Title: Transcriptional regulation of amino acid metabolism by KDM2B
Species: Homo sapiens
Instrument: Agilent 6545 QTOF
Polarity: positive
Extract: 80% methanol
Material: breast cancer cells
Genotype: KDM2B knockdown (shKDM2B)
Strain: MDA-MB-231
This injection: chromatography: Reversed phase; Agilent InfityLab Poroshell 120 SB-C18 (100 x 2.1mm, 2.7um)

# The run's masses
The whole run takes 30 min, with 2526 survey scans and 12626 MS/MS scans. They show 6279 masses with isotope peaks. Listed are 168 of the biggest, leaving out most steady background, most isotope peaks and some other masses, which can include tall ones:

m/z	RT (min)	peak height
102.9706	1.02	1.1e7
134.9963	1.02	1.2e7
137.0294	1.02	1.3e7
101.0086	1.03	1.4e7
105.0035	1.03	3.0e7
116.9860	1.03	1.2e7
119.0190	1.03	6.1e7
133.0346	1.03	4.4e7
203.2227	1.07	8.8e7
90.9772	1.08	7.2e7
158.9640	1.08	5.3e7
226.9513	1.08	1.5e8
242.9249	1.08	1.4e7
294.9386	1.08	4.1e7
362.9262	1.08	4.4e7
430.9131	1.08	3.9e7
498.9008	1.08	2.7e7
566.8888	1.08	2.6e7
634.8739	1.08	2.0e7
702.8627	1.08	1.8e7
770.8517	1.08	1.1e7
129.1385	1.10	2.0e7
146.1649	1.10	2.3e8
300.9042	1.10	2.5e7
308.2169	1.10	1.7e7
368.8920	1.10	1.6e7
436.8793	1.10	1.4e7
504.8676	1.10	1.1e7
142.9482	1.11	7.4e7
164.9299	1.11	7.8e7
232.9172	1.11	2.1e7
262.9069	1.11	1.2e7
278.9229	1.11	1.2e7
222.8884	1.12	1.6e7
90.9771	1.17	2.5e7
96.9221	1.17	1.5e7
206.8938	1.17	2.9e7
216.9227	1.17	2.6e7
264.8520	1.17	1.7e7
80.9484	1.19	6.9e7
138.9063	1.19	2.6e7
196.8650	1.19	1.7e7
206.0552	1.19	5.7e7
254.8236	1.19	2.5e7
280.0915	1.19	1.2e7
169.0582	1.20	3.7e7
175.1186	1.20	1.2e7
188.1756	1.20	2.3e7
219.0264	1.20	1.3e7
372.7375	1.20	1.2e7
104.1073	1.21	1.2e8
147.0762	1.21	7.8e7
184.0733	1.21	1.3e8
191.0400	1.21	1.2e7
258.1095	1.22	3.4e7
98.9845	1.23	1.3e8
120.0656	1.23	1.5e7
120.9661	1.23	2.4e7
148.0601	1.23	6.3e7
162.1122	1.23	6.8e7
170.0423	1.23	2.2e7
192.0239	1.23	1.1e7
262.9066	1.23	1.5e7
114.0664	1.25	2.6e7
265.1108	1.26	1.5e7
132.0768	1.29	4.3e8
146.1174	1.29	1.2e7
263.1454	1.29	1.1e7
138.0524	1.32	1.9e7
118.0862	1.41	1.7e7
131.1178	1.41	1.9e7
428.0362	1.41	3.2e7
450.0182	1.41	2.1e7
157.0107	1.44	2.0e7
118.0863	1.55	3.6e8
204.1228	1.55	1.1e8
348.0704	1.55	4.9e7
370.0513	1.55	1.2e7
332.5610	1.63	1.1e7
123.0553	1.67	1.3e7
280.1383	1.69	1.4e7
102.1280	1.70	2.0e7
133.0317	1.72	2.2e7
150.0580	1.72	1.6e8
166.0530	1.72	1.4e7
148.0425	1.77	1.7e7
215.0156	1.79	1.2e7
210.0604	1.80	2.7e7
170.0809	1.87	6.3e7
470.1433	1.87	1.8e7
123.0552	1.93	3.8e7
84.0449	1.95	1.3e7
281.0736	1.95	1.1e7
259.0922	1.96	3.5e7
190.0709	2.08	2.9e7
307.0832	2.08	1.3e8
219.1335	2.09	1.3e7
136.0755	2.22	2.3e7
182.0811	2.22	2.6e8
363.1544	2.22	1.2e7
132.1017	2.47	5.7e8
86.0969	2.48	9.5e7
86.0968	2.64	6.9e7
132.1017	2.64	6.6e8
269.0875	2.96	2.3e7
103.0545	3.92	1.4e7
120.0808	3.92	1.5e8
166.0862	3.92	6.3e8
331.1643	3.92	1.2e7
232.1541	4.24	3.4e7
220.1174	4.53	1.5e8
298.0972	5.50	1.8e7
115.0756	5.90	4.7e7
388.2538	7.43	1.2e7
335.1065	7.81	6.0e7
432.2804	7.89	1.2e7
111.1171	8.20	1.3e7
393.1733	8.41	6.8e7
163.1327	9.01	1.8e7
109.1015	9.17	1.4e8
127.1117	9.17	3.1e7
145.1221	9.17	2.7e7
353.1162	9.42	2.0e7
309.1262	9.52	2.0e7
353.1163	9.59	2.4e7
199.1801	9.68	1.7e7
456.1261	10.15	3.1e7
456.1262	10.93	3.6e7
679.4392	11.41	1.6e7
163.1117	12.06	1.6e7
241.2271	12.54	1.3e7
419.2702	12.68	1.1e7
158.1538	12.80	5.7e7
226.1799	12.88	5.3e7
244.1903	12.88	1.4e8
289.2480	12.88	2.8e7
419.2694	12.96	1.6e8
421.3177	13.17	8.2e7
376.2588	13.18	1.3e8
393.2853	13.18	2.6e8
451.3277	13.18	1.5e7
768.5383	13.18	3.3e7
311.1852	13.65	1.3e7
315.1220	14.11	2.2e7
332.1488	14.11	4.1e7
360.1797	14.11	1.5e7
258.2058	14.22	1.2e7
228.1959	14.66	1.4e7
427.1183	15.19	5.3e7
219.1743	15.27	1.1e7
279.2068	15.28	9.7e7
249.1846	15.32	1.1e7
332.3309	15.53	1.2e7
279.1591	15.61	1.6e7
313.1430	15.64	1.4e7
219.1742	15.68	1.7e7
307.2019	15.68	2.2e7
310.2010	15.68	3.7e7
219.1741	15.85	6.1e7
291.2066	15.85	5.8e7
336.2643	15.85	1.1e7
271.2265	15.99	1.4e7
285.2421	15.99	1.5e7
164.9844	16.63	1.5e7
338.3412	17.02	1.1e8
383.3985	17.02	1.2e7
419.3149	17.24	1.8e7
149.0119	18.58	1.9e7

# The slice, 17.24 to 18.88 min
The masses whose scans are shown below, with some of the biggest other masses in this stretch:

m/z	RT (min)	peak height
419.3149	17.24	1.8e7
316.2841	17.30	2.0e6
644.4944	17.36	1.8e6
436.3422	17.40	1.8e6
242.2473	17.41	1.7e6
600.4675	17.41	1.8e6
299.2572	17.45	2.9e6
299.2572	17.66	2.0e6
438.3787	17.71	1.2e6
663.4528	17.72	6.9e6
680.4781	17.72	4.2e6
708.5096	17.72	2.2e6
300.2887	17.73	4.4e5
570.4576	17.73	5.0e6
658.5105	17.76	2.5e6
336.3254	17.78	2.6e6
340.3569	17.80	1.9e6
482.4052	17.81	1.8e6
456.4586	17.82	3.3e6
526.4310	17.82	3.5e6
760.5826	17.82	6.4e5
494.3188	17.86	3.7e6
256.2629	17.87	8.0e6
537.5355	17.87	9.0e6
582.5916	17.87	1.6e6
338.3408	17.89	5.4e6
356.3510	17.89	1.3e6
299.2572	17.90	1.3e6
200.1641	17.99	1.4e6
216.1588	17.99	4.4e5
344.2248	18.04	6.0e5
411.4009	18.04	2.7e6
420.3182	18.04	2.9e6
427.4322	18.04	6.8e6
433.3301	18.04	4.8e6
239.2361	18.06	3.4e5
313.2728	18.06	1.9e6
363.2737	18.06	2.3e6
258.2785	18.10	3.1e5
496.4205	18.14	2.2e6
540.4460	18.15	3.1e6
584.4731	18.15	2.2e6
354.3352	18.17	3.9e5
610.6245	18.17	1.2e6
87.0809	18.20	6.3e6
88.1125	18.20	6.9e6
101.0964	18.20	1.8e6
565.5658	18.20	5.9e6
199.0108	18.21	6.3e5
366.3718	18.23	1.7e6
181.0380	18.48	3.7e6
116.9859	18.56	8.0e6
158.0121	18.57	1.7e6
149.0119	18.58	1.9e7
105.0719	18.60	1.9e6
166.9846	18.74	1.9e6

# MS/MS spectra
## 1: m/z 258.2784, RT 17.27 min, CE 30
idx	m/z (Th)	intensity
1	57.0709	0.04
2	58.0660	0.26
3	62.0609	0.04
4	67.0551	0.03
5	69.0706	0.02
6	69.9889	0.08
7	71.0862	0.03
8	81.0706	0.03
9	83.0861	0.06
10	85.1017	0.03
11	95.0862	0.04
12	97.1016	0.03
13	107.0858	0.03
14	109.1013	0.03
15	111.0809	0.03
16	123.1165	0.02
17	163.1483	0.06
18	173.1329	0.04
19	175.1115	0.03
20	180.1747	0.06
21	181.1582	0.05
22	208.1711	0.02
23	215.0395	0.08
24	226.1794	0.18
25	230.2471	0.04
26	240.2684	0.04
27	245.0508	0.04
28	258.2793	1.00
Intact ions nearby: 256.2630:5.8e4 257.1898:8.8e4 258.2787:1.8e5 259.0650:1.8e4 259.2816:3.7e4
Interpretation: Composition C16H36NO+; not identified further.

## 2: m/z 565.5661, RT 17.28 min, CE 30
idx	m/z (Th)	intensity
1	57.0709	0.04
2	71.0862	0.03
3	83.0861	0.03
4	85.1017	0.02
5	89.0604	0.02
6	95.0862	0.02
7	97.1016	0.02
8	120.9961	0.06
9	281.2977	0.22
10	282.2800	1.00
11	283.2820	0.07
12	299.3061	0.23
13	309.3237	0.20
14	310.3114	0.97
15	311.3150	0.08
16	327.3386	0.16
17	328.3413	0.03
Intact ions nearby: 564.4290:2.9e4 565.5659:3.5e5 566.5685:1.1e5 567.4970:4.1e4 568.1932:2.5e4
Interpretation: [M+H]+ of C36H72N2O2; probably N-[2-(hexadecanoylamino)ethyl]octadecanamide, CCCCCCCCCCCCCCCCCC(=O)NCCNC(=O)CCCCCCCCCCCCCCC or a near isomer. Confidence 0.73. Likely class: Fatty Acyls.
Peaks:
282.2800 C18H36NO+
299.3061 C18H39N2O+
310.3114 C20H40NO+
327.3386 C20H43N2O+

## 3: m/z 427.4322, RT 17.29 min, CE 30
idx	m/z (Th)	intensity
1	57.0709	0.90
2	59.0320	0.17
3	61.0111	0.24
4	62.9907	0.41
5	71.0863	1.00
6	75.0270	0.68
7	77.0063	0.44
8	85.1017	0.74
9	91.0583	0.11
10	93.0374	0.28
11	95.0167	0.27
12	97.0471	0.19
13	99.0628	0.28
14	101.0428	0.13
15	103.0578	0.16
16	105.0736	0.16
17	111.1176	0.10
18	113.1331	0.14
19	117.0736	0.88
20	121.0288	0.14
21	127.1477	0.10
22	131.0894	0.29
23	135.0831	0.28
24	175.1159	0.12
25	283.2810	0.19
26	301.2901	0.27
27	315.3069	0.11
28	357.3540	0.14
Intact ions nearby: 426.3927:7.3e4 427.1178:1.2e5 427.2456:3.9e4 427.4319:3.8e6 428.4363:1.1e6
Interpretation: Low-mass fragments fit 113.1331 C8H17+, 111.1176 C8H15+, 85.1017 C6H13+, 71.0863 C5H11+. No formula scored well. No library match.

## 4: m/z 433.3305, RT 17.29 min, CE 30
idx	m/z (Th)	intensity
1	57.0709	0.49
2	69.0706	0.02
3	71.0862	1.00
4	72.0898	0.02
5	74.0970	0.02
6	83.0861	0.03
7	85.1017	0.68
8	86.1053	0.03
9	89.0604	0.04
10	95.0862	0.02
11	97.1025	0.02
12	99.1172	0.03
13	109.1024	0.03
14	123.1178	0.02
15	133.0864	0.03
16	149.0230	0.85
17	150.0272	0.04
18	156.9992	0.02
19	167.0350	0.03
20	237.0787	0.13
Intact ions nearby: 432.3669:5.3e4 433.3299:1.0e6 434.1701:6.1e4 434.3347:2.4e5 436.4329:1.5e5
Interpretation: Ion C27H45O4+, likely [M+H]+ of C27H44O4; structure open. Confidence 0.90. Likely class: Benzene and substituted derivatives.
Peaks:
57.0709 C4H9+
71.0862 C5H11+
85.1017 C6H13+
149.0230 C8H5O3+
Chance of each structure for C27H44O4 [M+H]+:
14% CC(C)CCCCCCCOC(=O)c1ccccc1C(=O)OCCCCCCC(C)C
9% 2-O-decyl 1-O-nonyl benzene-1,2-dicarboxylate, CCCCCCCCCCOC(=O)c1ccccc1C(=O)OCCCCCCCCC
77% not listed

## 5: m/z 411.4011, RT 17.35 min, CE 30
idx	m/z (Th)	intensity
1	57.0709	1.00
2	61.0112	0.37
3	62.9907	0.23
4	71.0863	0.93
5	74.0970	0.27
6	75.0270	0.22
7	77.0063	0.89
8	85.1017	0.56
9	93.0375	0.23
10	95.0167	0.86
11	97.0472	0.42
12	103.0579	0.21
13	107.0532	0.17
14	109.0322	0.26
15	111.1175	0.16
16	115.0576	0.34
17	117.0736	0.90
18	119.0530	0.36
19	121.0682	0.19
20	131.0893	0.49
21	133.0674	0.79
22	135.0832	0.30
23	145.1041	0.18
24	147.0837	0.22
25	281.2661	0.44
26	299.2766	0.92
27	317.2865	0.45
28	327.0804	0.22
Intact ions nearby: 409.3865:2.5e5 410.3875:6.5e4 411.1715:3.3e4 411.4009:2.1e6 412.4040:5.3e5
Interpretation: Low-mass fragments fit 111.1175 C8H15+, 85.1017 C6H13+, 74.0970 C4H12N+, 71.0863 C5H11+. No formula scored well. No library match.

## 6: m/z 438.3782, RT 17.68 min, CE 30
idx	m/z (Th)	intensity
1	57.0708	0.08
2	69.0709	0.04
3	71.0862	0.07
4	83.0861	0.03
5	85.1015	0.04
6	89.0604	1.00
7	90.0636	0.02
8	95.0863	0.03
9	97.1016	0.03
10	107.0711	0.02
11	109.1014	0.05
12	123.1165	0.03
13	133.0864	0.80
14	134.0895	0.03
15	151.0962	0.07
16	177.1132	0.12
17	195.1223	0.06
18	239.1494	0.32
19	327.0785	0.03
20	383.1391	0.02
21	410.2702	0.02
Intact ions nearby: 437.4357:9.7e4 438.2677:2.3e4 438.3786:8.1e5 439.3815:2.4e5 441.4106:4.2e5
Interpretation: Ion C23H52NO6+, likely [M+NH4]+ of C23H48O6; structure open. Confidence 0.94. Likely class: Organooxygen compounds.
Peaks:
57.0708 C4H9+
69.0709 C5H9+
71.0862 C5H11+
85.1015 C6H13+
109.1014 C8H13+
151.0962 C6H15O4+
239.1494 C10H23O6+
Chance of each structure for C23H48O6 [M+NH4]+:
22% 2-[2-[2-[2-(2-tridecoxyethoxy)ethoxy]ethoxy]ethoxy]ethanol, CCCCCCCCCCCCCOCCOCCOCCOCCOCCO
5% CCCCCCCCCCCC(C)OCCOCCOCCOCCOCCO (in silico)
73% not listed

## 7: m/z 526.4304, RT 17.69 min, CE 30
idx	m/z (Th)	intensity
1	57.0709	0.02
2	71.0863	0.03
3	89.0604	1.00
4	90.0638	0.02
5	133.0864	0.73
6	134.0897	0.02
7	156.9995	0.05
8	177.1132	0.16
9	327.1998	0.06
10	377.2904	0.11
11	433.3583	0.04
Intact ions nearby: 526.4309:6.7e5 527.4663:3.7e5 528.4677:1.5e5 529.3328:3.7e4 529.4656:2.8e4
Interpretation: Ion C27H60NO8+, likely [M+NH4]+ of C27H56O8; structure open. Confidence 0.97. Likely class: Organooxygen compounds.
Chance of each structure for C27H56O8 [M+NH4]+:
19% CCCCCCCCCCCCCOCCOCCOCCOCCOCCOCCOCCO
10% CCCCCCCCCCCC(C)OCCOCCOCCOCCOCCOCCOCCO (in silico)
71% not listed

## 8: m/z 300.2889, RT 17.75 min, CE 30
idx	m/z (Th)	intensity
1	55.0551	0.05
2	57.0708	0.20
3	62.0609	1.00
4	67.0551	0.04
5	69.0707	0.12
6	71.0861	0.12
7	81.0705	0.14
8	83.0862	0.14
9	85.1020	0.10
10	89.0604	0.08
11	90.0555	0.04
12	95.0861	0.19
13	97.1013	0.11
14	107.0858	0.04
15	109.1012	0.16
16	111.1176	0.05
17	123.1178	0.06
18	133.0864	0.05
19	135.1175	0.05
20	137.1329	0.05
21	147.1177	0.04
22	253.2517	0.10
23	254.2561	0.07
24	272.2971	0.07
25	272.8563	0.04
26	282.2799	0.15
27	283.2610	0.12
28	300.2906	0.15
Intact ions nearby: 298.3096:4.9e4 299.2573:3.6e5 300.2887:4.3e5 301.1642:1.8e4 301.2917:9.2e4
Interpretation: Level 3: NAE 16:0 | C18H37NO2 | [M+H]+. Branching and the place of the chain on the backbone are not determined.
Peaks:
55.0551 C4H7+
57.0708 C4H9+
62.0609 C2H8NO+
67.0551 C5H7+
69.0707 C5H9+
71.0861 C5H11+
81.0705 C6H9+
83.0862 C6H11+
85.1020 C6H13+
90.0555 C3H8NO2+
95.0861 C7H11+
97.1013 C7H13+
109.1012 C8H13+
111.1176 C8H15+
123.1178 C9H15+
135.1175 C10H15+
137.1329 C10H17+
282.2799 C18H36NO+ (H2O lost)
300.2906 precursor

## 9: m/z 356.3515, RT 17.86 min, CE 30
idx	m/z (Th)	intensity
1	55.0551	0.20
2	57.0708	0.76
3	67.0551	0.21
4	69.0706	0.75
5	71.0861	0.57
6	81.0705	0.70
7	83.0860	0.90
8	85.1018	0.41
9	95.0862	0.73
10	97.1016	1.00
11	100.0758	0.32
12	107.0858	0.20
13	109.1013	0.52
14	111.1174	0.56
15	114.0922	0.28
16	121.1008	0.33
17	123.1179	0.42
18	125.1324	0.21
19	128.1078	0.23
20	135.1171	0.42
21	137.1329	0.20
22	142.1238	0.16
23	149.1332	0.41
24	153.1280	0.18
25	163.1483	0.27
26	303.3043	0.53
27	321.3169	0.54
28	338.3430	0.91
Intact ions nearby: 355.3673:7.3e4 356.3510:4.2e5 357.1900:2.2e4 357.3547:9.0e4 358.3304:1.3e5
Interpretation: Ion C22H46NO2+, likely [M+H]+ of C22H45NO2; structure open. Confidence 0.91. Likely class: Fatty Acyls.
Peaks:
55.0551 C4H7+
57.0708 C4H9+
67.0551 C5H7+
69.0706 C5H9+
71.0861 C5H11+
81.0705 C6H9+
83.0860 C6H11+
85.1018 C6H13+
95.0862 C7H11+
97.1016 C7H13+
100.0758 C5H10NO+
107.0858 C8H11+
109.1013 C8H13+
111.1174 C8H15+
114.0922 C6H12NO+
121.1008 C9H13+
123.1179 C9H15+
125.1324 C9H17+
128.1078 C7H14NO+
135.1171 C10H15+
137.1329 C10H17+
142.1238 C8H16NO+
149.1332 C11H17+
153.1280 C10H17O+
163.1483 C12H19+
321.3169 C22H41O+ (H2O + NH3 lost)
338.3430 C22H44NO+ (H2O lost)

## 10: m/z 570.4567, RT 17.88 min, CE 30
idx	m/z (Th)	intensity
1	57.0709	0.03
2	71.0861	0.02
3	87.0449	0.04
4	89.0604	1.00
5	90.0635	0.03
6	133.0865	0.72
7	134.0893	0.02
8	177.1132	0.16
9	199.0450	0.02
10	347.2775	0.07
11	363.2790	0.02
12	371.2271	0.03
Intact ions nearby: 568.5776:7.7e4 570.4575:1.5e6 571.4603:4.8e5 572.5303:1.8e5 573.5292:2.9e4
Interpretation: Ion C29H64NO9+, likely [M+NH4]+ of C29H60O9; structure open. Confidence 0.95. Likely class: Organooxygen compounds.
Peaks:
89.0604 C4H9O2+
133.0865 C6H13O3+
177.1132 C8H17O4+
Chance of each structure for C29H60O9 [M+NH4]+:
26% CCCCCCCCCCCC(C)OCCOCCOCCOCCOCCOCCOCCOCCO
14% CCCCCCCCCCCCCOCCOCCOCCOCCOCCOCCOCCOCCO
4% CCCCCCCCCCC(CC)OCCOCCOCCOCCOCCOCCOCCOCCO (in silico)
3% CCCCCCC(CCCCCC)OCCOCCOCCOCCOCCOCCOCCOCCO (in silico)
53% not listed

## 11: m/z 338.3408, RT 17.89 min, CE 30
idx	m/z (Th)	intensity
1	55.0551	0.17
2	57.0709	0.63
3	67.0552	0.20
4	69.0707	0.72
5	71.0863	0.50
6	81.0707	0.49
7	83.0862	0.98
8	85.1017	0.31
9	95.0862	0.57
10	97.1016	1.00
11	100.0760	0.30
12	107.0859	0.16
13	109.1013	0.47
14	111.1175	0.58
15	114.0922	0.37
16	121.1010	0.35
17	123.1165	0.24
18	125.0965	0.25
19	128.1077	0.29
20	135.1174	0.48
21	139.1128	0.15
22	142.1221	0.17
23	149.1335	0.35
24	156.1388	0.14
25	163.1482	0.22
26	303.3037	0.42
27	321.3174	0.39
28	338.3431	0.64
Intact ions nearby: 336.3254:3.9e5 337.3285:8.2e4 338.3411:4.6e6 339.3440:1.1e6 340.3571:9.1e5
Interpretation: Composition C22H44NO+; not identified further. Confidence 1.00. Likely class: Fatty Acyls.
Peaks:
55.0551 C4H7+
57.0709 C4H9+
67.0552 C5H7+
69.0707 C5H9+
71.0863 C5H11+
81.0707 C6H9+
83.0862 C6H11+
85.1017 C6H13+
95.0862 C7H11+
97.1016 C7H13+
100.0760 C5H10NO+
107.0859 C8H11+
109.1013 C8H13+
111.1175 C8H15+
114.0922 C6H12NO+
121.1010 C9H13+
123.1165 C9H15+
125.0965 C8H13O+
128.1077 C7H14NO+
135.1174 C10H15+
139.1128 C9H15O+
149.1335 C11H17+
156.1388 C9H18NO+
163.1482 C12H19+
321.3174 C22H41O+ (NH3 lost)
338.3431 precursor

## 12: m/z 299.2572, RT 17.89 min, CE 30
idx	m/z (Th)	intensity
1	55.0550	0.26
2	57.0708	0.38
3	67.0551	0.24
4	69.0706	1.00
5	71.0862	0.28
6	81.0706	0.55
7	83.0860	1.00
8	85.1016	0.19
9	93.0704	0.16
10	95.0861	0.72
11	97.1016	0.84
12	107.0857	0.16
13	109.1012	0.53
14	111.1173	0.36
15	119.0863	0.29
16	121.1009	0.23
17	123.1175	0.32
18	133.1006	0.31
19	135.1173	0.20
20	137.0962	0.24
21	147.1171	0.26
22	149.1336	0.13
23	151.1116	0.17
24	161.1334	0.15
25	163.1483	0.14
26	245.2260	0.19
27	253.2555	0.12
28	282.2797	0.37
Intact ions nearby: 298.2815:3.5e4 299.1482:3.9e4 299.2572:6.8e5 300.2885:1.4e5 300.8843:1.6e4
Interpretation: Composition C18H35O3+; not identified further. Confidence 1.00.
Peaks:
55.0550 C4H7+
57.0708 C4H9+
67.0551 C5H7+
69.0706 C5H9+
71.0862 C5H11+
81.0706 C6H9+
83.0860 C6H11+
85.1016 C6H13+
93.0704 C7H9+
95.0861 C7H11+
97.1016 C7H13+
107.0857 C8H11+
109.1012 C8H13+
111.1173 C8H15+
119.0863 C9H11+
121.1009 C9H13+
123.1175 C9H15+
135.1173 C10H15+
137.0962 C9H13O+
147.1171 C11H15+
149.1336 C11H17+
151.1116 C10H15O+
161.1334 C12H17+
163.1483 C12H19+

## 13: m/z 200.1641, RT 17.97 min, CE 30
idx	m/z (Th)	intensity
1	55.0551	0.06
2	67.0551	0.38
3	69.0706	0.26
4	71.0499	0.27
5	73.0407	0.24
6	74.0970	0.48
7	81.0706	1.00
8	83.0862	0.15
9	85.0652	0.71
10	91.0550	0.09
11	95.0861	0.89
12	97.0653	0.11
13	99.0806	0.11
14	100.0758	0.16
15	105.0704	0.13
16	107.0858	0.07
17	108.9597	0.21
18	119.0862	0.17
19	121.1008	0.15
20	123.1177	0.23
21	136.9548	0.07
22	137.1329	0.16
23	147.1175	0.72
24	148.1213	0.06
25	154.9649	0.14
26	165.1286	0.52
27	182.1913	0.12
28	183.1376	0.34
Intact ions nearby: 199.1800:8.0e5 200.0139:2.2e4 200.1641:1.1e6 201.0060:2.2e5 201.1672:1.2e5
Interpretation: Composition C11H22NO2+; not identified further. Confidence 0.99.
Peaks:
55.0551 C4H7+
67.0551 C5H7+
69.0706 C5H9+
71.0499 C4H7O+
74.0970 C4H12N+
81.0706 C6H9+
83.0862 C6H11+
85.0652 C5H9O+
91.0550 C7H7+
95.0861 C7H11+
97.0653 C6H9O+
99.0806 C6H11O+
100.0758 C5H10NO+
105.0704 C8H9+
107.0858 C8H11+
119.0862 C9H11+
121.1008 C9H13+
123.1177 C9H15+ (C2H7NO2 lost)
137.1329 C10H17+ (CH5NO2 lost)
147.1175 C11H15+ (2 H2O + NH3 lost)
165.1286 C11H17O+ (H2O + NH3 lost)

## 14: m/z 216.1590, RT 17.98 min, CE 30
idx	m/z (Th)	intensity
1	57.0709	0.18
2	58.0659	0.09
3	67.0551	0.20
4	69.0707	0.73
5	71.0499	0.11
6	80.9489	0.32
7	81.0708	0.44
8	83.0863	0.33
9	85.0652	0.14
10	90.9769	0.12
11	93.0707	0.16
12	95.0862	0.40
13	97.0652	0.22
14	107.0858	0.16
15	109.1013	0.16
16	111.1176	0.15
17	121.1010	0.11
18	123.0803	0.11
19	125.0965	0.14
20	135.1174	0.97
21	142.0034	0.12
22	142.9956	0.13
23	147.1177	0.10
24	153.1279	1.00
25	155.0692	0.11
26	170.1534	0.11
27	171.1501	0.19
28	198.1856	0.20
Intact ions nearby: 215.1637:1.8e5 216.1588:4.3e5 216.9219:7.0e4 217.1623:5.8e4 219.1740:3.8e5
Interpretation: Ion C11H22NO3+, likely [M+NH4]+ of C11H18O3; structure open. Confidence 0.87.
Peaks:
57.0709 C4H9+
67.0551 C5H7+
69.0707 C5H9+
71.0499 C4H7O+
81.0708 C6H9+
83.0863 C6H11+
85.0652 C5H9O+
93.0707 C7H9+
95.0862 C7H11+
97.0652 C6H9O+
107.0858 C8H11+
109.1013 C8H13+
111.1176 C8H15+
121.1010 C9H13+
123.0803 C8H11O+
125.0965 C8H13O+ (C3H9NO2 lost)
135.1174 C10H15+
153.1279 C10H17O+ (CH5NO2 lost)

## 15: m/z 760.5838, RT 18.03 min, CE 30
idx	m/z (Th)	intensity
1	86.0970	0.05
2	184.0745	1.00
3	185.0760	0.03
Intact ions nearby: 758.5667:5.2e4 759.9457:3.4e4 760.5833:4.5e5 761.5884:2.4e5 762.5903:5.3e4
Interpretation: PC 34:1, C42H82NO8P, [M+H]+; phosphatidylcholine by its class-specific fragments.
Peaks:
86.0970 C5H12N+
184.0745 C5H15NO4P+

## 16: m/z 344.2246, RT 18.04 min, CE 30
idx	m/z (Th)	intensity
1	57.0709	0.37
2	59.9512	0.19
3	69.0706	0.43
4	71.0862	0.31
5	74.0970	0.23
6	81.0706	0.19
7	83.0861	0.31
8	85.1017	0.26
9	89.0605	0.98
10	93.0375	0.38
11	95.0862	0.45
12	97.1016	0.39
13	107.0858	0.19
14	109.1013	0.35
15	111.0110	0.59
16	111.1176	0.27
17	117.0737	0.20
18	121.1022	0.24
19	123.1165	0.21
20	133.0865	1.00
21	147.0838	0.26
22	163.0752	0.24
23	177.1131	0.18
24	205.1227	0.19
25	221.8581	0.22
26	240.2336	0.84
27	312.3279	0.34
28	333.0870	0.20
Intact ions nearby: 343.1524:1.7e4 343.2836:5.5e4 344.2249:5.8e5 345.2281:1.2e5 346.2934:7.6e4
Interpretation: Composition C18H34NO3S+; not identified further. Confidence 0.90.
Peaks:
57.0709 C4H9+
69.0706 C5H9+
71.0862 C5H11+
74.0970 C4H12N+
81.0706 C6H9+
83.0861 C6H11+
85.1017 C6H13+
93.0375 C3H9OS+
95.0862 C7H11+
97.1016 C7H13+
107.0858 C8H11+
109.1013 C8H13+
111.0110 C2H7O3S+
111.1176 C8H15+
117.0737 C6H13S+
121.1022 C9H13+
123.1165 C9H15+
147.0838 C7H15OS+
163.0752 C10H11O2+
240.2336 C15H30NO+

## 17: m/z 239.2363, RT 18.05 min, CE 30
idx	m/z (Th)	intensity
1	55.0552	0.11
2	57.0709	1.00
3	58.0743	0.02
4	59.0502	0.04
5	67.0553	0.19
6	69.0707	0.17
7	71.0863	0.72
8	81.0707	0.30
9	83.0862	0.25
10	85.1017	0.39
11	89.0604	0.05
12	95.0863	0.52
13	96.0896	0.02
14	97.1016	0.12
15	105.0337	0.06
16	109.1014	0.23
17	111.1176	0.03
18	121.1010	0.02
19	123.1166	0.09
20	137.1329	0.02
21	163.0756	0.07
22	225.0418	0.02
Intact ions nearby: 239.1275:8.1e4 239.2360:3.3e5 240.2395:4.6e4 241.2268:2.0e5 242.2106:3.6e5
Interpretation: Composition C16H31O+; not identified further. Confidence 1.00. Likely class: Fatty Acyls.
Peaks:
55.0552 C4H7+
57.0709 C4H9+
59.0502 C3H7O+
67.0553 C5H7+
69.0707 C5H9+
71.0863 C5H11+
81.0707 C6H9+
83.0862 C6H11+
85.1017 C6H13+
95.0863 C7H11+
97.1016 C7H13+
109.1014 C8H13+
123.1166 C9H15+

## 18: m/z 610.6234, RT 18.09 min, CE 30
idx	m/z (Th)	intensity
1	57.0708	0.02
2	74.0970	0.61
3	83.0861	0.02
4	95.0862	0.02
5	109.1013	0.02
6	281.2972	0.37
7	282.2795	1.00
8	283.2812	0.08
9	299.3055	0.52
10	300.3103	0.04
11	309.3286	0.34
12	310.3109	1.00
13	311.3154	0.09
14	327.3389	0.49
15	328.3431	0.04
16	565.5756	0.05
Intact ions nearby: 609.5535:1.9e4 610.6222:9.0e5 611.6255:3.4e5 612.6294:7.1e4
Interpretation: Composition C38H80N3O2+; not identified further. This ion alone may not settle the call. Confidence 0.92.
Peaks:
74.0970 C4H12N+
281.2972 C18H37N2+
282.2795 C18H36NO+
309.3286 C20H41N2+
310.3109 C20H40NO+
327.3389 C20H43N2O+

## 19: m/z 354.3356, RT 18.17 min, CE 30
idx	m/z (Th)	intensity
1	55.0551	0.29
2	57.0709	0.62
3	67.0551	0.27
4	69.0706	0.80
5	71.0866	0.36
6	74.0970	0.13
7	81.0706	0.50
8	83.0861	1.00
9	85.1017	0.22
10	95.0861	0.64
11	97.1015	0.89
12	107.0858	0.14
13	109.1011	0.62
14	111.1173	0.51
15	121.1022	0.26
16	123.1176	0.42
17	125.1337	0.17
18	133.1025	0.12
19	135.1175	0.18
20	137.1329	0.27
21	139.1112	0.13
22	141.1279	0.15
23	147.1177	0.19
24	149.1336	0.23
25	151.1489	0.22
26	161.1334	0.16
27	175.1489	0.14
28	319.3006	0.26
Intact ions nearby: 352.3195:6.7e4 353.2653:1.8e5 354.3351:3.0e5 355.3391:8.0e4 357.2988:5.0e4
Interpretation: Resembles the [M+H]+ spectrum of FA 22:1 amide (m/z 338.3417); the precursor differs by +O. (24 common, 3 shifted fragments) Formula C22H43NO2, [M+H]+. The scaffold is a hypothesis.
Peaks:
55.0551 C4H7+
57.0709 C4H9+
67.0551 C5H7+
69.0706 C5H9+
71.0866 C5H11+
81.0706 C6H9+
83.0861 C6H11+
85.1017 C6H13+
95.0861 C7H11+
97.1015 C7H13+
107.0858 C8H11+
109.1011 C8H13+
111.1173 C8H15+
121.1022 C9H13+
123.1176 C9H15+
125.1337 C9H17+
135.1175 C10H15+
137.1329 C10H17+
141.1279 C9H17O+
149.1336 C11H17+
319.3006 C22H39O+ (H2O + NH3 lost)

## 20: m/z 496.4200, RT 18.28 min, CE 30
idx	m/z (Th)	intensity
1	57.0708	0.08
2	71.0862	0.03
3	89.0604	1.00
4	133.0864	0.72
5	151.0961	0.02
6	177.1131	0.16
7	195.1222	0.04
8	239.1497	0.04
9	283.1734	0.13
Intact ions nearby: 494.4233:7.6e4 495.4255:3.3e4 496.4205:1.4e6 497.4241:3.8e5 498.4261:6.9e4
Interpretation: Ion C26H58NO7+, likely [M+NH4]+ of C26H54O7; structure open. Confidence 0.90. Likely class: Organooxygen compounds.
Peaks:
57.0708 C4H9+
239.1497 C10H23O6+

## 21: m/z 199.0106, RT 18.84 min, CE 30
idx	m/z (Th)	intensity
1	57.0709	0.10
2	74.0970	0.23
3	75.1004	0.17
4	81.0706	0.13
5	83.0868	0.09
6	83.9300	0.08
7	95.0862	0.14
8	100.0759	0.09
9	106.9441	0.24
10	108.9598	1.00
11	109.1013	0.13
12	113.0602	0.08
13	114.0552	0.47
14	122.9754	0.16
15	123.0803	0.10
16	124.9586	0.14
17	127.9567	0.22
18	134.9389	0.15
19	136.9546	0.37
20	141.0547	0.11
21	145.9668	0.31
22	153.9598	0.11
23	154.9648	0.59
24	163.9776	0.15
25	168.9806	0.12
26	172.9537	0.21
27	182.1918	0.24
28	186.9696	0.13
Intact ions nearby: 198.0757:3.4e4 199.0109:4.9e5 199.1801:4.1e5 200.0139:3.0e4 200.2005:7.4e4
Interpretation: No formula scored well. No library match.

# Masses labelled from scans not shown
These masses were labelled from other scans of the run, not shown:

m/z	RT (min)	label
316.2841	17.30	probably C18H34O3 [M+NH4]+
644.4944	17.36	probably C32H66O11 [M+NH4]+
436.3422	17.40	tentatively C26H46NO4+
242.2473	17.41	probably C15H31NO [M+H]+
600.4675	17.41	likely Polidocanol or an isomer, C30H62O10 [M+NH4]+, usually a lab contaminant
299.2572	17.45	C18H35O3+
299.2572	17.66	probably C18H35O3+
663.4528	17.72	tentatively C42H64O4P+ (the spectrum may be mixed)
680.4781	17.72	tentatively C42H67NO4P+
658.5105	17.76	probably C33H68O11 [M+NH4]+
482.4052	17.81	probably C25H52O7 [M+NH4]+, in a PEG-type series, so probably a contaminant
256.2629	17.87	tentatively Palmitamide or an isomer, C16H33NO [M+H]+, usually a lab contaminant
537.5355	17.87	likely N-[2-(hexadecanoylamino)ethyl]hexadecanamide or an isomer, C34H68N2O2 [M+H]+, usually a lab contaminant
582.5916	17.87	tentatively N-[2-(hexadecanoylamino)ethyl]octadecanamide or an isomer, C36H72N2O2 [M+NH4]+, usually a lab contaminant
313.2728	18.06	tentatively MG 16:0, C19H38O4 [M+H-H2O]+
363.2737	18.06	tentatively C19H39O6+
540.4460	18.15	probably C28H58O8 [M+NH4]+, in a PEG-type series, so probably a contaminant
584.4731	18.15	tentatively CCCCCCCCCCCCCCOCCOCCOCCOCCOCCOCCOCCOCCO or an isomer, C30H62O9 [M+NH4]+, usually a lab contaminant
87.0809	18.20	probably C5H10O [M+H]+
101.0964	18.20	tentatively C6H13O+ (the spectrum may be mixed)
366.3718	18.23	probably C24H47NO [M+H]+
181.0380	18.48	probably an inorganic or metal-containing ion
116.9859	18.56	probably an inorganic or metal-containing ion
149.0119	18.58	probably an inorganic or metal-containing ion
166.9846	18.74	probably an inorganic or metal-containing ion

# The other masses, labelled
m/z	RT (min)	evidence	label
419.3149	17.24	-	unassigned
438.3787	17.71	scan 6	probably C23H48O6 [M+NH4]+, in a PEG-type series, so probably a contaminant
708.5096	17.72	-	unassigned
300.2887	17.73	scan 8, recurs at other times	NAE 16:0, C18H37NO2 [M+H]+ (perhaps background, or a peak's tail)
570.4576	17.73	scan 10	probably C29H60O9 [M+NH4]+, in a PEG-type series, so probably a contaminant
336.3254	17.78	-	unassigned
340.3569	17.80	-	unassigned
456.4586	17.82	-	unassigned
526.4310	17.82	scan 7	probably C27H56O8 [M+NH4]+, in a PEG-type series, so probably a contaminant
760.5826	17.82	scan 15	PC 34:1, C42H82NO8P [M+H]+
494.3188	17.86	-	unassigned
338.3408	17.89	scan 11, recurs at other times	C22H44NO+ (perhaps background, or a peak's tail)
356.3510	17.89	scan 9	probably C22H45NO2 [M+H]+
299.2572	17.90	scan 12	C18H35O3+
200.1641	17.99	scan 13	C11H22NO2+
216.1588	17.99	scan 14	probably C11H18O3 [M+NH4]+
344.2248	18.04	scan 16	C18H34NO3S+
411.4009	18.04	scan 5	unassigned
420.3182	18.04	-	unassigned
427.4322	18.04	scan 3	unassigned
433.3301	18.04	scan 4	probably C27H44O4 [M+H]+
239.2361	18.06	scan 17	C16H31O+
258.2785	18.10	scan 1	probably C16H36NO+
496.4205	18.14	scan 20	probably C26H54O7 [M+NH4]+, in a PEG-type series, so probably a contaminant
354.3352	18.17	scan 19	probably C22H43NO2 [M+H]+
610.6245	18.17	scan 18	probably C38H80N3O2+
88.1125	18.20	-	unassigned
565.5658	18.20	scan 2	likely N-[2-(hexadecanoylamino)ethyl]octadecanamide or an isomer, C36H72N2O2 [M+H]+, usually a lab contaminant
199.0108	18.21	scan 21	unassigned
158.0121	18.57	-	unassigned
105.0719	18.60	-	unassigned